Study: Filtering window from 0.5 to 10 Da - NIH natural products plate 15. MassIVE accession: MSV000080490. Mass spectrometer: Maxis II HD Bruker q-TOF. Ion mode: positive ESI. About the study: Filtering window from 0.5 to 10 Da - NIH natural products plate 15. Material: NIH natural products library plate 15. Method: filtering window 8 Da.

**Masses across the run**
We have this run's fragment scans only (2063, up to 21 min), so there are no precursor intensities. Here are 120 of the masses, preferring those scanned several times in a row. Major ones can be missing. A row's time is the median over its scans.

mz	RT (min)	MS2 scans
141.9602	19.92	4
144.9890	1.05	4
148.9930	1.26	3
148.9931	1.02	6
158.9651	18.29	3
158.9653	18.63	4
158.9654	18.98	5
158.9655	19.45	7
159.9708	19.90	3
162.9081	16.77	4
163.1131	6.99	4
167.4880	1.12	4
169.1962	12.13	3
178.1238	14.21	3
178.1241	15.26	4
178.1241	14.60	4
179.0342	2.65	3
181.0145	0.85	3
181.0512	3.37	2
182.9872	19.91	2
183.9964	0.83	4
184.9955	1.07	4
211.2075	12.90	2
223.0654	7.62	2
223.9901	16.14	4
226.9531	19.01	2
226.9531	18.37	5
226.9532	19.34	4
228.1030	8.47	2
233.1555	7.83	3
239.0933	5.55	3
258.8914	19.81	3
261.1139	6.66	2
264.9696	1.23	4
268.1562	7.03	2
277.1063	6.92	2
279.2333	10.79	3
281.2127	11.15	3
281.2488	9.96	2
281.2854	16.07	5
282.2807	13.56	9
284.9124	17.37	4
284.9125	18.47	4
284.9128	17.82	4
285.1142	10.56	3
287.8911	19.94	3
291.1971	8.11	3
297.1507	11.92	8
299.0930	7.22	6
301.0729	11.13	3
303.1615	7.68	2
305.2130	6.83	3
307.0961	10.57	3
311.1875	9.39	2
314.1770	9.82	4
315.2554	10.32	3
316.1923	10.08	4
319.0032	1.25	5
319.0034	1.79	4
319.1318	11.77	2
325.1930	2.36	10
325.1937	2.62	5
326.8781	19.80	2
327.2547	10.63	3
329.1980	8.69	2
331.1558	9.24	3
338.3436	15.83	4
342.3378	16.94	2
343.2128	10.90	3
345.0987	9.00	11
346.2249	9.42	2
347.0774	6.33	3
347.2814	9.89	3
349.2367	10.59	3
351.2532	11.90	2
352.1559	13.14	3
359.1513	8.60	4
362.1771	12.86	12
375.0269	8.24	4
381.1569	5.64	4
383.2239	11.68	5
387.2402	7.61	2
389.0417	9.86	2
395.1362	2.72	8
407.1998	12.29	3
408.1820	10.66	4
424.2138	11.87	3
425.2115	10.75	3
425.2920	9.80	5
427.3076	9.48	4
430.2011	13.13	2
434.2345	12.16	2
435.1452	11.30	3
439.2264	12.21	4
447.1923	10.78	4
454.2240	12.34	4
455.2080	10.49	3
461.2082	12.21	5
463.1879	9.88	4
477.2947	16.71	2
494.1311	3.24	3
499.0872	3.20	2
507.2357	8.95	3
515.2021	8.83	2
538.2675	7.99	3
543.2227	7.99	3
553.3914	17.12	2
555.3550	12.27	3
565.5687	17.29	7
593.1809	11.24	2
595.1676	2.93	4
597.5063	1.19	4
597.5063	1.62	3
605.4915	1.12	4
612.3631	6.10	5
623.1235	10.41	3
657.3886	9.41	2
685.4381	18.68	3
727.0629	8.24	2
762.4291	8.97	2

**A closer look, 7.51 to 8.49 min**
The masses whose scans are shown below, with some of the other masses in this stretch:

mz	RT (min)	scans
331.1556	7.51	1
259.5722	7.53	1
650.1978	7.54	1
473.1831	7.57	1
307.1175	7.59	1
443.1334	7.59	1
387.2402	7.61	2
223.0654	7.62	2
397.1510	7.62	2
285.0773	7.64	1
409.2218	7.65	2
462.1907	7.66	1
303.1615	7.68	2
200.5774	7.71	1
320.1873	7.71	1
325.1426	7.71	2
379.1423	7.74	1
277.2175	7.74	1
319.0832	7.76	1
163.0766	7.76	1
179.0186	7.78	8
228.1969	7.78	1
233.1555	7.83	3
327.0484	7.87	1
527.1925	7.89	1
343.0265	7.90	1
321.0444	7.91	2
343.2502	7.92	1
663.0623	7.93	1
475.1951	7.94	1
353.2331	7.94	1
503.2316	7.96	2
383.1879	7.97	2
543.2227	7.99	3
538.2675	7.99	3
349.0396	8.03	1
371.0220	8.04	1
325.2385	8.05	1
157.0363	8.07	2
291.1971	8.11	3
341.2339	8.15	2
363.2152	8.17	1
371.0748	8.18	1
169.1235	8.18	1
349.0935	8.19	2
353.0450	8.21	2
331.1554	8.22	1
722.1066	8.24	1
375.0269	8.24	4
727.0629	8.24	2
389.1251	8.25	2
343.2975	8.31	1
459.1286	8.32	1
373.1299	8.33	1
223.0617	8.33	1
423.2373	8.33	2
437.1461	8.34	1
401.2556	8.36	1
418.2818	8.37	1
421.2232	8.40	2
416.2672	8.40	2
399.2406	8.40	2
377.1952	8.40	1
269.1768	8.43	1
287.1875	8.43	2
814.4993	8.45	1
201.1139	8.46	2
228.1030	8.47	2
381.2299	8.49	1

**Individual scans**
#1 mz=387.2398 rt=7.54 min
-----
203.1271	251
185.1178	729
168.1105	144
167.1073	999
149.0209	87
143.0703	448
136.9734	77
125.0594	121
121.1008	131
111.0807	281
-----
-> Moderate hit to 2-[5-[2-[2-[5-(2-hydroxypropyl)oxolan-2-yl]propanoyloxy]propyl]oxolan-2-yl]propanoic acid, C(=O)(O)C(C)C1CCC(CC(C)OC(=O)C(C)C2CCC(CC(C)O)O2)O1; C20H34O7 as [M+H]+. The formula is firmer than the structure. (Organic acids and derivatives / Carboxylic acids and derivatives).
Assigned peaks:
203.1271 C10H19O4+
185.1178 C10H17O3+
167.1073 C10H15O2+
143.0703 C7H11O3+
125.0594 C7H9O2+
121.1008 C9H13+
111.0807 C7H11O+

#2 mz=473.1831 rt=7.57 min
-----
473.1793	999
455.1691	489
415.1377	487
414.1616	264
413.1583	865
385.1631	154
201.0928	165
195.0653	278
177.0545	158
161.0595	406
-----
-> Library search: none. Candidate ion formulas, none certain: C24H24F3N4O3+, score 0.25.

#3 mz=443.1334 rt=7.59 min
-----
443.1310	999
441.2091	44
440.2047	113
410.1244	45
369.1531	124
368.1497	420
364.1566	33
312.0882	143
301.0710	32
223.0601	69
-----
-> [M+Na]+ of C21H24O9; best candidate, uncertain: COC(=O)c1cc(OC)cc(OC)c1C(=O)c1coc(CC(C)OC)c(OC)c1=O. Another ion of the same compound would help confirm this.
Assigned peaks:
443.1310 precursor
301.0710 C16H13O6+
223.0601 C11H11O5+

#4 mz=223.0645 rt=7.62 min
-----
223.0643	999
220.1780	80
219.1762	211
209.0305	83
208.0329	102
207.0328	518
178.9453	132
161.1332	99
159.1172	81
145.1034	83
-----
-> Reads as metal adduct ion.

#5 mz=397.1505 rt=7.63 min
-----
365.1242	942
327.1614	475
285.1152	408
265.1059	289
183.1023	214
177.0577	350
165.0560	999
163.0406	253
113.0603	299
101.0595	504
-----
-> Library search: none. Formula: undetermined. Neutral losses: CH4O to 365.1242, C5H8O4 to 265.1059. Small ions: 113.0603 C6H9O2+.

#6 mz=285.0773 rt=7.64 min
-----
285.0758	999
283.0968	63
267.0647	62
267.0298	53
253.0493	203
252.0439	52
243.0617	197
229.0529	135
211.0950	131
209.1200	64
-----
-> Ion formula probably C16H13O5+.

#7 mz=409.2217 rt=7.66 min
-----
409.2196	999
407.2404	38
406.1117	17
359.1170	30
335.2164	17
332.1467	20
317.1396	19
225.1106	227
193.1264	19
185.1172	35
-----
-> Comes out with scan 1, and together they fit one molecule, C20H34O7, as [M+H]+ there and [M+Na]+ here. So this ion is probably C20H34NaO7+.
Assigned peaks:
409.2196 precursor
225.1106 C10H18NaO4+
185.1172 C10H17O3+
Chance of each structure for C20H34O7 [M+Na]+:
CC(O)CC1CCC(C(C)C(=O)OC(C)CC2CCC(C(C)C(=O)O)O2)O1 (0.26)
other (0.74)

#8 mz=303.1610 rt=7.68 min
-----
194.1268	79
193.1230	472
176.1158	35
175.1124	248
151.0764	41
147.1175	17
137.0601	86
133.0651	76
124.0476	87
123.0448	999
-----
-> Putatively Nordihydroguaiaretic acid (C18H22O4, [M+H]+): CC(Cc1ccc(O)c(O)c1)C(C)Cc1ccc(O)c(O)c1.
Assigned peaks:
193.1230 C12H17O2+ (piece *CC(C)C(C)Cc1ccc(O)c(O)c1)
175.1124 C12H15O+
151.0764 C9H11O2+ (piece *C(C)Cc1ccc(O)c(O)c1)
147.1175 C11H15+
137.0601 C8H9O2+
133.0651 C9H9O+
123.0448 C7H7O2+ (piece *Cc1ccc(O)c(O)c1)

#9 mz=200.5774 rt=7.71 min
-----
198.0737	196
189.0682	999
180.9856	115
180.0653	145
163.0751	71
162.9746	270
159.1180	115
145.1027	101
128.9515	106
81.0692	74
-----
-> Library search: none. Formula: undetermined.

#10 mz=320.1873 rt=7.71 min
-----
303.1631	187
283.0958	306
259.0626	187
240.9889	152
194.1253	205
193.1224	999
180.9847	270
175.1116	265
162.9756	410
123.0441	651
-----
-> Elutes with scan 8, and the two masses fit one molecule, C18H22O4, as [M+H]+ there and [M+NH4]+ here. [M+NH4]+ of C18H22O4; best candidate, uncertain: Nordihydroguaiaretic acid, CC(Cc1ccc(O)c(O)c1)C(C)Cc1ccc(O)c(O)c1.

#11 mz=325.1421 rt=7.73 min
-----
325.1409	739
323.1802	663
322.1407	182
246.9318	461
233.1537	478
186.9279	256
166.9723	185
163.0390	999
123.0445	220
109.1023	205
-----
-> Comes out with scan 8, and together they fit one molecule, C18H22O4, as [M+H]+ there and [M+Na]+ here. So this ion is probably C18H22NaO4+.

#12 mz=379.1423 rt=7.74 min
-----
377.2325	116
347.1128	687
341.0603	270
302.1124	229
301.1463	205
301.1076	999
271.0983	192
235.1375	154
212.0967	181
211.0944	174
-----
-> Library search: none. Candidate ion formulas, none certain: C20H19N4O4+, score 0.14.

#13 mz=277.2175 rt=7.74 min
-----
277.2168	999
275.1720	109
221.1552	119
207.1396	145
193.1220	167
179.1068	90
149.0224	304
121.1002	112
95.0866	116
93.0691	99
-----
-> Composition C18H29O2+; not identified further.
Assigned peaks:
277.2168 precursor
221.1552 C14H21O2+ loss of C4H8
207.1396 C13H19O2+ loss of C5H10
193.1220 C12H17O2+ loss of C6H12
179.1068 C11H15O2+ loss of C7H14
95.0866 C7H11+
93.0691 C7H9+

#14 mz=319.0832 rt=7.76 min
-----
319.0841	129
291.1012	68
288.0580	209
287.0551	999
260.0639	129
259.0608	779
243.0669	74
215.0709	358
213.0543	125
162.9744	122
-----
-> Ion C16H15O7+, likely [M+H]+ of C16H14O7; structure open.
Assigned peaks:
319.0841 precursor
287.0551 C15H11O6+ loss of CH4O
259.0608 C14H11O5+ loss of C2H4O2
243.0669 C14H11O4+ loss of C2H4O3
215.0709 C13H11O3+
213.0543 C13H9O3+
Chance of each structure for C16H14O7 [M+H]+:
COC(=O)C1c2c(oc3cc(CO)cc(O)c3c2=O)C=CC1O (0.09)
Mycochromone, C=Cc1oc2cccc(O)c2c(=O)c1C(C(=O)OC)C(=O)OC (0.03)
other (0.88)

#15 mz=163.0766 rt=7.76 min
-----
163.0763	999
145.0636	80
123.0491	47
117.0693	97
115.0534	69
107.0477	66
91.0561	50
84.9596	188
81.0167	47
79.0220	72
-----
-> Ion C10H11O2+, likely [M+H]+ of C10H10O2; structure open.

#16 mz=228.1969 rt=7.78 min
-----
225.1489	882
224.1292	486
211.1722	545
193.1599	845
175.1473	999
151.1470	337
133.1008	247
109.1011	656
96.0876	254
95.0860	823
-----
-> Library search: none. Formula: undetermined. Neutral losses: H2O + NH3 to 193.1599. Small ions: 109.1011 C8H13+, 95.0860 C7H11+.

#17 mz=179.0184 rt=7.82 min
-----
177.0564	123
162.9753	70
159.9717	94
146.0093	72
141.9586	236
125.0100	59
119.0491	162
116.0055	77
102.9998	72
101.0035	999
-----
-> Composition C4H12NaO2S2+; not identified further. This scan alone may not settle the call.
Assigned peaks:
125.0100 C3H9OS2+ loss of CH3NaO
101.0035 C2H6NaOS+ loss of C2H6OS

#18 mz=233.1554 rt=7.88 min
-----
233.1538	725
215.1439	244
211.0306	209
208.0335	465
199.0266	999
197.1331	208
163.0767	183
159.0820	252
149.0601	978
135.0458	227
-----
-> Ion formula probably C15H21O2+.

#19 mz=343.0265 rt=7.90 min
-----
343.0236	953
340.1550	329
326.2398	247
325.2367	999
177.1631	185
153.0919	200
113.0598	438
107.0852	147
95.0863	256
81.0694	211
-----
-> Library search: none. Formula: undetermined. Small ions: 107.0852 C8H11+, 95.0863 C7H11+, 81.0694 C6H9+.

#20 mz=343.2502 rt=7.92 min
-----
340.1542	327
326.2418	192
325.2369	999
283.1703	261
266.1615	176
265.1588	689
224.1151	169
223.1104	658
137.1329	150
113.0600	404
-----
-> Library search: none. Formula: undetermined. Small ions: 137.1329 C10H17+.

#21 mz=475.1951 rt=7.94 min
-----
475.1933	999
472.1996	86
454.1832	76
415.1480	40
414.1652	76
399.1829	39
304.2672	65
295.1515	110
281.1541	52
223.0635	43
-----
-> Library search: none. Formula: undetermined.

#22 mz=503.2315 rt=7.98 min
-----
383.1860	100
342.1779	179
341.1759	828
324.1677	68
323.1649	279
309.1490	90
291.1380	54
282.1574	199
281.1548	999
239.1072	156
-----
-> Level 2: C27H36O10 | [M+H-H2O]+ | O=C(C)OC1CC(OC(C)=O)C2(C)c3c(O)cc(C(C)C)cc3C(O)C(OC(C)=O)C2C1(C)C(=O)OC.
Assigned peaks:
383.1860 C23H27O5+
341.1759 C21H25O4+
323.1649 C21H23O3+
309.1490 C20H21O3+
291.1380 C20H19O2+
281.1548 C19H21O2+
239.1072 C16H15O2+

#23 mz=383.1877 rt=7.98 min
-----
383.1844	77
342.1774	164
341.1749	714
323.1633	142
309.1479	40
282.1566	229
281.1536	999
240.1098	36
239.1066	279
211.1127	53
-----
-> Composition C23H27O5+; not identified further. Class: Prenol lipids.
Assigned peaks:
383.1844 precursor
341.1749 C21H25O4+ loss of C2H2O
323.1633 C21H23O3+ loss of C2H4O2
281.1536 C19H21O2+
239.1066 C16H15O2+
211.1127 C15H15O+
Chance of each structure for C23H30O7 [M+H-2H2O]+:
COC(=O)C1(C)CCC(=O)C2(C)c3c(O)cc(C(C)C)cc3C(O)C(OC(C)=O)C12 (0.27)
other (0.73)

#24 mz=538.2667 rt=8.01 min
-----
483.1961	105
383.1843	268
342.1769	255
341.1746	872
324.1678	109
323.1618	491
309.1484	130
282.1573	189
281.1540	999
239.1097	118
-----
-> Elutes with scan 22, and the two masses fit one molecule, C27H36O10, as [M+H-H2O]+ there and [M+NH4]+ here. Likely COC(=O)C1(C)C(OC(C)=O)CC(OC(C)=O)C2(C)c3c(O)cc(C(C)C)cc3C(O)C(OC(C)=O)C12 (C27H36O10, [M+NH4]+). Class: Steroids and steroid derivatives.
Assigned peaks:
341.1746 C21H25O4+
281.1540 C19H21O2+
Chance of each structure for C27H36O10 [M+NH4]+:
COC(=O)C1(C)C(OC(C)=O)CC(OC(C)=O)C2(C)c3c(O)cc(C(C)C)cc3C(O)C(OC(C)=O)C12 (0.84)
other (0.16)

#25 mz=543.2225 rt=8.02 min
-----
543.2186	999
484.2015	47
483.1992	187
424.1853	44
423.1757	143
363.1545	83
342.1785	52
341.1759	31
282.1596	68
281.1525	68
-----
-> Elutes with scan 22, and the two masses fit one molecule, C27H36O10, as [M+H-H2O]+ there and [M+Na]+ here. That would make the ion C27H36NaO10+.

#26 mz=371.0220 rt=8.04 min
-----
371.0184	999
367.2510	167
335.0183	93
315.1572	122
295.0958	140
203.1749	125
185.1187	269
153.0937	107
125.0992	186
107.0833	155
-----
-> Ion formula probably C16H12NaO7S+. This scan alone may not settle the call.

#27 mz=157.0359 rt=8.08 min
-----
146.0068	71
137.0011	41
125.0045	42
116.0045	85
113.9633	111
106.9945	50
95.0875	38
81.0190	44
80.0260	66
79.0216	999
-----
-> Composition C4H13O2S2+; not identified further. This scan alone may not settle the call.
Assigned peaks:
79.0216 C2H7OS+ loss of C2H6OS

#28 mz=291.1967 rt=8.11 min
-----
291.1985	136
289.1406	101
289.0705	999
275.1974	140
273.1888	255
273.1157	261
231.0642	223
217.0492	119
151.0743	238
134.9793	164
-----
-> Ion formula probably C18H27O3+. Some main peaks are unassigned, so the spectrum may be mixed.

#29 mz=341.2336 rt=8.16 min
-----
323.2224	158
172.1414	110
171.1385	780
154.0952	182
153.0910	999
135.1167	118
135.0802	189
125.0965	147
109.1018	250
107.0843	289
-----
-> Composition C19H33O5+; not identified further.
Assigned peaks:
323.2224 C19H31O4+ loss of H2O
171.1385 C10H19O2+
153.0910 C9H13O2+
135.1167 C10H15+
135.0802 C9H11O+
125.0965 C8H13O+
109.1018 C8H13+

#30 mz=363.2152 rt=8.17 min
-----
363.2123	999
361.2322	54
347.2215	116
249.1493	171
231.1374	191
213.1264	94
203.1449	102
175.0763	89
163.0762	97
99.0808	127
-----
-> Composition C19H32NaO5+; not identified further. Another ion of the same compound would help confirm this.
Assigned peaks:
363.2123 precursor
249.1493 C15H21O3+
231.1374 C13H20NaO2+
213.1264 C13H18NaO+
175.0763 C11H11O2+
163.0762 C10H11O2+
99.0808 C6H11O+

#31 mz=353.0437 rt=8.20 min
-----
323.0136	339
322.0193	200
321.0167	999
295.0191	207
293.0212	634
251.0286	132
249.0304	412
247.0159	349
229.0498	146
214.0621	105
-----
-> Ion C16H14ClO7+, likely [M+H]+ of C16H13ClO7; structure open.
Assigned peaks:
321.0167 C15H10ClO6+ loss of CH4O
293.0212 C14H10ClO5+ loss of C2H4O2
249.0304 C13H10ClO3+
247.0159 C13H8ClO3+
229.0498 C13H9O4+
214.0621 C13H10O3+•
Chance of each structure for C16H13ClO7 [M+H]+:
Chloromonilinic acid B, COC(=O)Cc1c(C(Cl)=CC(=O)O)oc2cc(C)cc(O)c2c1=O (0.18)
other (0.82)

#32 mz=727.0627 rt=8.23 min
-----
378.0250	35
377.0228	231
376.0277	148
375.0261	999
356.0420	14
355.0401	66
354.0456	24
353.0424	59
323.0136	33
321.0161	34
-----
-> Appears at about the same time as scan 31, and the two masses fit one molecule, C16H13ClO7, as [M+H]+ there and [2M+Na]+ here. So this ion is probably C32H26Cl2NaO14+.

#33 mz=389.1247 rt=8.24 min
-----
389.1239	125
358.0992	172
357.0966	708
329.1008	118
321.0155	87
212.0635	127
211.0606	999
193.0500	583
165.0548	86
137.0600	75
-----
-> Level 2: 3-O-methylfunicone | C20H20O8 | [M+H]+ | CC=Cc1occ(C(=O)c2c(OC)cc(OC)cc2C(=O)OC)c(=O)c1OC. Belongs to Organic oxygen compounds > Organooxygen compounds.
Assigned peaks:
389.1239 precursor
357.0966 C19H17O7+ loss of CH4O
329.1008 C18H17O6+ (piece *c1cc(OC)cc(OC)c1C(=O)c1coc(C=CC)c(OC)c1=O)
211.0606 C10H11O5+
193.0500 C10H9O4+
165.0548 C9H9O3+ (piece *c1coc(C=CC)c(OC)c1=O)
137.0600 C8H9O2+

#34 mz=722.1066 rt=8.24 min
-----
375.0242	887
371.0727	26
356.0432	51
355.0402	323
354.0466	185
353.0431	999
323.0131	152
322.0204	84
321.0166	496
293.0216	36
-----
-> Elutes with scan 31, and together they fit one molecule, C16H13ClO7, as [M+H]+ there and [2M+NH4]+ here. So this ion is probably C32H30Cl2NO14+.
Assigned peaks:
375.0242 C12H17Cl2O9+

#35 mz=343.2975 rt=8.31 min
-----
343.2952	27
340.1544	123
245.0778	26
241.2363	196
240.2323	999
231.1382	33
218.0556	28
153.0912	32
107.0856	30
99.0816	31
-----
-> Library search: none. Candidate ion formulas, none certain: C19H39N2O3+, score 0.26.

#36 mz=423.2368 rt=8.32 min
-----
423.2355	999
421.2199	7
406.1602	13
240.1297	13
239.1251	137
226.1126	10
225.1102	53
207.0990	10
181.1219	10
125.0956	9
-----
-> Formula C21H36O7, ion [M+Na]+. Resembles Bonactin (CCC(O)CC1CCC(C(C)C(=O)OC(C)CC2CCC(C(C)C(=O)O)O2)O1) but not peak for peak; possibly an isomer. (Carboxylic acids and derivatives).
Assigned peaks:
423.2355 precursor
239.1251 C11H20NaO4+
225.1102 C10H18NaO4+
207.0990 C10H16NaO3+

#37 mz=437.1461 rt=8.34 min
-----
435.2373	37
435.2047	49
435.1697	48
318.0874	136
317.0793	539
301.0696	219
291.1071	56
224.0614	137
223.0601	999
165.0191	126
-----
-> Ion C21H25O10+, likely [M+H]+ of C21H24O10; structure open.
Assigned peaks:
318.0874 C20H14O4+•
301.0696 C16H13O6+
291.1071 C12H19O8+
223.0601 C11H11O5+
165.0191 C8H5O4+

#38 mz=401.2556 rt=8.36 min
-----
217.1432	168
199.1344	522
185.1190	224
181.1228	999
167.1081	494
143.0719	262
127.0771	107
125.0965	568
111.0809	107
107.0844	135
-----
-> Appears at about the same time as scan 36, and together they fit one molecule, C21H36O7, as [M+Na]+ there and [M+H]+ here. So this ion is probably C21H37O7+.
Assigned peaks:
217.1432 C11H21O4+
199.1344 C11H19O3+
181.1228 C11H17O2+
125.0965 C8H13O+
111.0809 C7H11O+

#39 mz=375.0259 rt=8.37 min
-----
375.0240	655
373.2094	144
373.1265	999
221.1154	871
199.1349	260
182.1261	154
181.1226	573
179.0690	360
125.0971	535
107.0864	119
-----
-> Elutes with scan 31, and together they fit one molecule, C16H13ClO7, as [M+H]+ there and [M+Na]+ here. That would make the ion C16H13ClNaO7+.

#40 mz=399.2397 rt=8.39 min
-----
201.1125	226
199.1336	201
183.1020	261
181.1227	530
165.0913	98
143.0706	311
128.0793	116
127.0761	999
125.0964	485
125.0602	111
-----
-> C21H34O7, seen as [M+H]+. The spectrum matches 2-[5-[2-[2-[5-(2-oxopropyl)oxolan-2-yl]propanoyloxy]butyl]oxolan-2-yl]propanoic acid, C1(CC(CC)OC(=O)C(C)C2CCC(CC(C)=O)O2)CCC(C(C)C(=O)O)O1 (MSI level 2). Isomers are not excluded. Compound class: Organic acids and derivatives / Carboxylic acids and derivatives.
Assigned peaks:
201.1125 C10H17O4+ (piece *OC(=O)C(C)C1CCC(CC(C)=O)O1)
199.1336 C11H19O3+ (piece *C(CC)CC1CCC(C(C)C(=O)O)O1)
183.1020 C10H15O3+ (piece *C(=O)C(C)C1CCC(CC(C)=O)O1)
181.1227 C11H17O2+
165.0913 C10H13O2+
143.0706 C7H11O3+ (piece *C1CCC(C(C)C(=O)O)O1)
127.0761 C7H11O2+ (piece *C1CCC(CC(C)=O)O1)
125.0964 C8H13O+
125.0602 C7H9O2+

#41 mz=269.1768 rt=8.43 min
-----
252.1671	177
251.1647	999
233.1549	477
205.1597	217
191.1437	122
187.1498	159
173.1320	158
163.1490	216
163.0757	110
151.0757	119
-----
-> Ion C15H25O4+, likely [M+H]+ of C15H24O4; structure open.
Assigned peaks:
251.1647 C15H23O3+ loss of H2O
233.1549 C15H21O2+ loss of 2 H2O
205.1597 C14H21O+ loss of CH2O2 + H2O
191.1437 C13H19O+ loss of C2H6O3
173.1320 C13H17+
163.1490 C12H19+
151.0757 C9H11O2+

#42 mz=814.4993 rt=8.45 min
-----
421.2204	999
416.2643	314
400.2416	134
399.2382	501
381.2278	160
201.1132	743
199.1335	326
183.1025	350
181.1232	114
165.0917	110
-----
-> Appears at about the same time as scan 40, and together they fit one molecule, C21H34O7, as [M+H]+ there and [2M+NH4]+ here. That would make the ion C42H72NO14+.
Assigned peaks:
421.2204 C23H33O7+
416.2643 C21H38NO7+
399.2382 C21H35O7+
381.2278 C21H33O6+
201.1132 C10H17O4+
199.1335 C11H19O3+
183.1025 C10H15O3+
181.1232 C11H17O2+
165.0917 C10H13O2+

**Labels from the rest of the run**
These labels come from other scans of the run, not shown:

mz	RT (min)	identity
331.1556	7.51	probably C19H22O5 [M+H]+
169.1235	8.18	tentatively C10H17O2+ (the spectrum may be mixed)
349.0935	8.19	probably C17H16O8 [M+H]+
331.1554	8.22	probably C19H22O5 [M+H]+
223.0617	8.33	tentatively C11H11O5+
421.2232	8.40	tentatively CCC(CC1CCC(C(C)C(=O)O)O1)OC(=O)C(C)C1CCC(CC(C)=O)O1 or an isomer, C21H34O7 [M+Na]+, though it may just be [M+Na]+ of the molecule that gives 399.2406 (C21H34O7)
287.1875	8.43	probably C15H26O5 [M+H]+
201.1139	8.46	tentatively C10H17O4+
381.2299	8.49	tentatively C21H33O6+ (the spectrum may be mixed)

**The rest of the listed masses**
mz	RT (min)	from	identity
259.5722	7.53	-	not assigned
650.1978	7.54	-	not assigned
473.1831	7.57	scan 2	not assigned
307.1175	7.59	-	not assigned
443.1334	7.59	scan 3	tentatively COC(=O)c1cc(OC)cc(OC)c1C(=O)c1coc(CC(C)OC)c(OC)c1=O, C21H24O9 [M+Na]+
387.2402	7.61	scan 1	tentatively 2-[5-[2-[2-[5-(2-hydroxypropyl)oxolan-2-yl]propanoyloxy]propyl]oxolan-2-yl]propanoic acid or an isomer, C20H34O7 [M+H]+
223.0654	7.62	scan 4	probably a metal adduct ion
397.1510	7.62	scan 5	not assigned
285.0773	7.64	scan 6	tentatively C16H13O5+
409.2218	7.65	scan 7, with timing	probably [M+Na]+ of the molecule that gives 387.2402 (C20H34O7)
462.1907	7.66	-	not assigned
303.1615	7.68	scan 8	putatively Nordihydroguaiaretic acid, C18H22O4 [M+H]+
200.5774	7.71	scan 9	not assigned
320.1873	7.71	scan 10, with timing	probably [M+NH4]+ of the molecule that gives 303.1615 (putatively Nordihydroguaiaretic acid)
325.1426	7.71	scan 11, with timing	probably [M+Na]+ of the molecule that gives 303.1615 (putatively Nordihydroguaiaretic acid)
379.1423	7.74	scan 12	not assigned
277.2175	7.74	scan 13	C18H29O2+
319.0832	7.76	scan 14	probably C16H14O7 [M+H]+
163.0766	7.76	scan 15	probably C10H10O2 [M+H]+
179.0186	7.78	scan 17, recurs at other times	probably C4H12NaO2S2+ (perhaps background, or a peak's tail)
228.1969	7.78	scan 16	not assigned
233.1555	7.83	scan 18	tentatively C15H21O2+
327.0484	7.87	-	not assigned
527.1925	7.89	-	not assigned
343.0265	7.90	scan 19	not assigned
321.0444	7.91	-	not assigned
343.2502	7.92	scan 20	not assigned
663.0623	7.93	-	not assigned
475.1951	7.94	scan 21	not assigned
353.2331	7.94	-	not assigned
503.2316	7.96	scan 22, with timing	probably [M+H-H2O]+ of the molecule that gives 538.2675 (C27H36O10)
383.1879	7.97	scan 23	C23H27O5+
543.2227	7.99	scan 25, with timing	probably [M+Na]+ of the molecule that gives 538.2675 (C27H36O10)
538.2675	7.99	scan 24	likely COC(=O)C1(C)C(OC(C)=O)CC(OC(C)=O)C2(C)c3c(O)cc(C(C)C)cc3C(O)C(OC(C)=O)C12, C27H36O10 [M+NH4]+
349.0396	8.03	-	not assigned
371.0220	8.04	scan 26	tentatively C16H12NaO7S+
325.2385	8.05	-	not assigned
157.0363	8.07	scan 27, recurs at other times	probably C4H13O2S2+ (perhaps background, or a peak's tail)
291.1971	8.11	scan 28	tentatively C18H27O3+ (the spectrum may be mixed)
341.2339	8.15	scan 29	C19H33O5+
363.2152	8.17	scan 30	probably C19H32NaO5+
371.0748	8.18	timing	probably [M+Na]+ of the molecule that gives 349.0935 (C17H16O8)
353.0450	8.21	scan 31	probably C16H13ClO7 [M+H]+
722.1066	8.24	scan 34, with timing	probably [2M+NH4]+ of the molecule that gives 353.0450 (C16H13ClO7)
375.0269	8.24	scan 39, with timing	probably [M+Na]+ of the molecule that gives 353.0450 (C16H13ClO7)
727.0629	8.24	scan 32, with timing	probably [2M+Na]+ of the molecule that gives 353.0450 (C16H13ClO7)
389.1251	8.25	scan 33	putatively 3-O-methylfunicone, C20H20O8 [M+H]+
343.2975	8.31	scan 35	not assigned
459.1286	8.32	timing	probably [M+Na]+ of the molecule that gives 437.1461 (C21H24O10)
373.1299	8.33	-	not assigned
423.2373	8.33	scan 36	tentatively Bonactin or an isomer, C21H36O7 [M+Na]+
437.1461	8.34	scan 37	probably C21H24O10 [M+H]+
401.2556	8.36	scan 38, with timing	probably [M+H]+ of the molecule that gives 423.2373 (tentatively Bonactin or an isomer)
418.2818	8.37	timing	probably [M+NH4]+ of the molecule that gives 423.2373 (tentatively Bonactin or an isomer)
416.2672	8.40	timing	probably [M+NH4]+ of the molecule that gives 399.2406 (C21H34O7)
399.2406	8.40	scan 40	putatively 2-[5-[2-[2-[5-(2-oxopropyl)oxolan-2-yl]propanoyloxy]butyl]oxolan-2-yl]propanoic acid, C21H34O7 [M+H]+
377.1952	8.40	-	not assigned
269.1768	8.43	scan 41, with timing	probably [M+H-H2O]+ of the molecule that gives 287.1875 (C15H26O5)
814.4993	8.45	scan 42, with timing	probably [2M+NH4]+ of the molecule that gives 399.2406 (C21H34O7)
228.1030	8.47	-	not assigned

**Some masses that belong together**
- At 7.61 min, 2 masses probably come from one molecule, tentatively 2-[5-[2-[2-[5-(2-hydroxypropyl)oxolan-2-yl]propanoyloxy]propyl]oxolan-2-yl]propanoic acid or an isomer (C20H34O7): 387.2402 [M+H]+ and 409.2218 [M+Na]+.
- At 7.68 min, 3 masses probably come from one molecule, putatively Nordihydroguaiaretic acid (C18H22O4): 303.1615 [M+H]+, 325.1426 [M+Na]+ and 320.1873 [M+NH4]+.
- At 7.99 min, 3 masses probably come from one molecule, likely COC(=O)C1(C)C(OC(C)=O)CC(OC(C)=O)C2(C)c3c(O)cc(C(C)C)cc3C(O)C(OC(C)=O)C12 (C27H36O10): 538.2675 [M+NH4]+, 543.2227 [M+Na]+ and 503.2316 [M+H-H2O]+.
- At 8.19 min, 2 masses probably come from one molecule, C17H16O8: 349.0935 [M+H]+ and 371.0748 [M+Na]+.
- At 8.21 min, 4 masses probably come from one molecule, C16H13ClO7: 353.0450 [M+H]+, 375.0269 [M+Na]+, 727.0629 [2M+Na]+ and 722.1066 [2M+NH4]+.
- At 8.33 min, 3 masses probably come from one molecule, tentatively Bonactin or an isomer (C21H36O7): 423.2373 [M+Na]+, 401.2556 [M+H]+ and 418.2818 [M+NH4]+.
- At 8.34 min, 2 masses probably come from one molecule, C21H24O10: 437.1461 [M+H]+ and 459.1286 [M+Na]+.
- At 8.40 min, 3 masses probably come from one molecule, putatively 2-[5-[2-[2-[5-(2-oxopropyl)oxolan-2-yl]propanoyloxy]butyl]oxolan-2-yl]propanoic acid (C21H34O7): 399.2406 [M+H]+, 416.2672 [M+NH4]+ and 814.4993 [2M+NH4]+.
- At 8.43 min, 2 masses probably come from one molecule, C15H26O5: 287.1875 [M+H]+ and 269.1768 [M+H-H2O]+.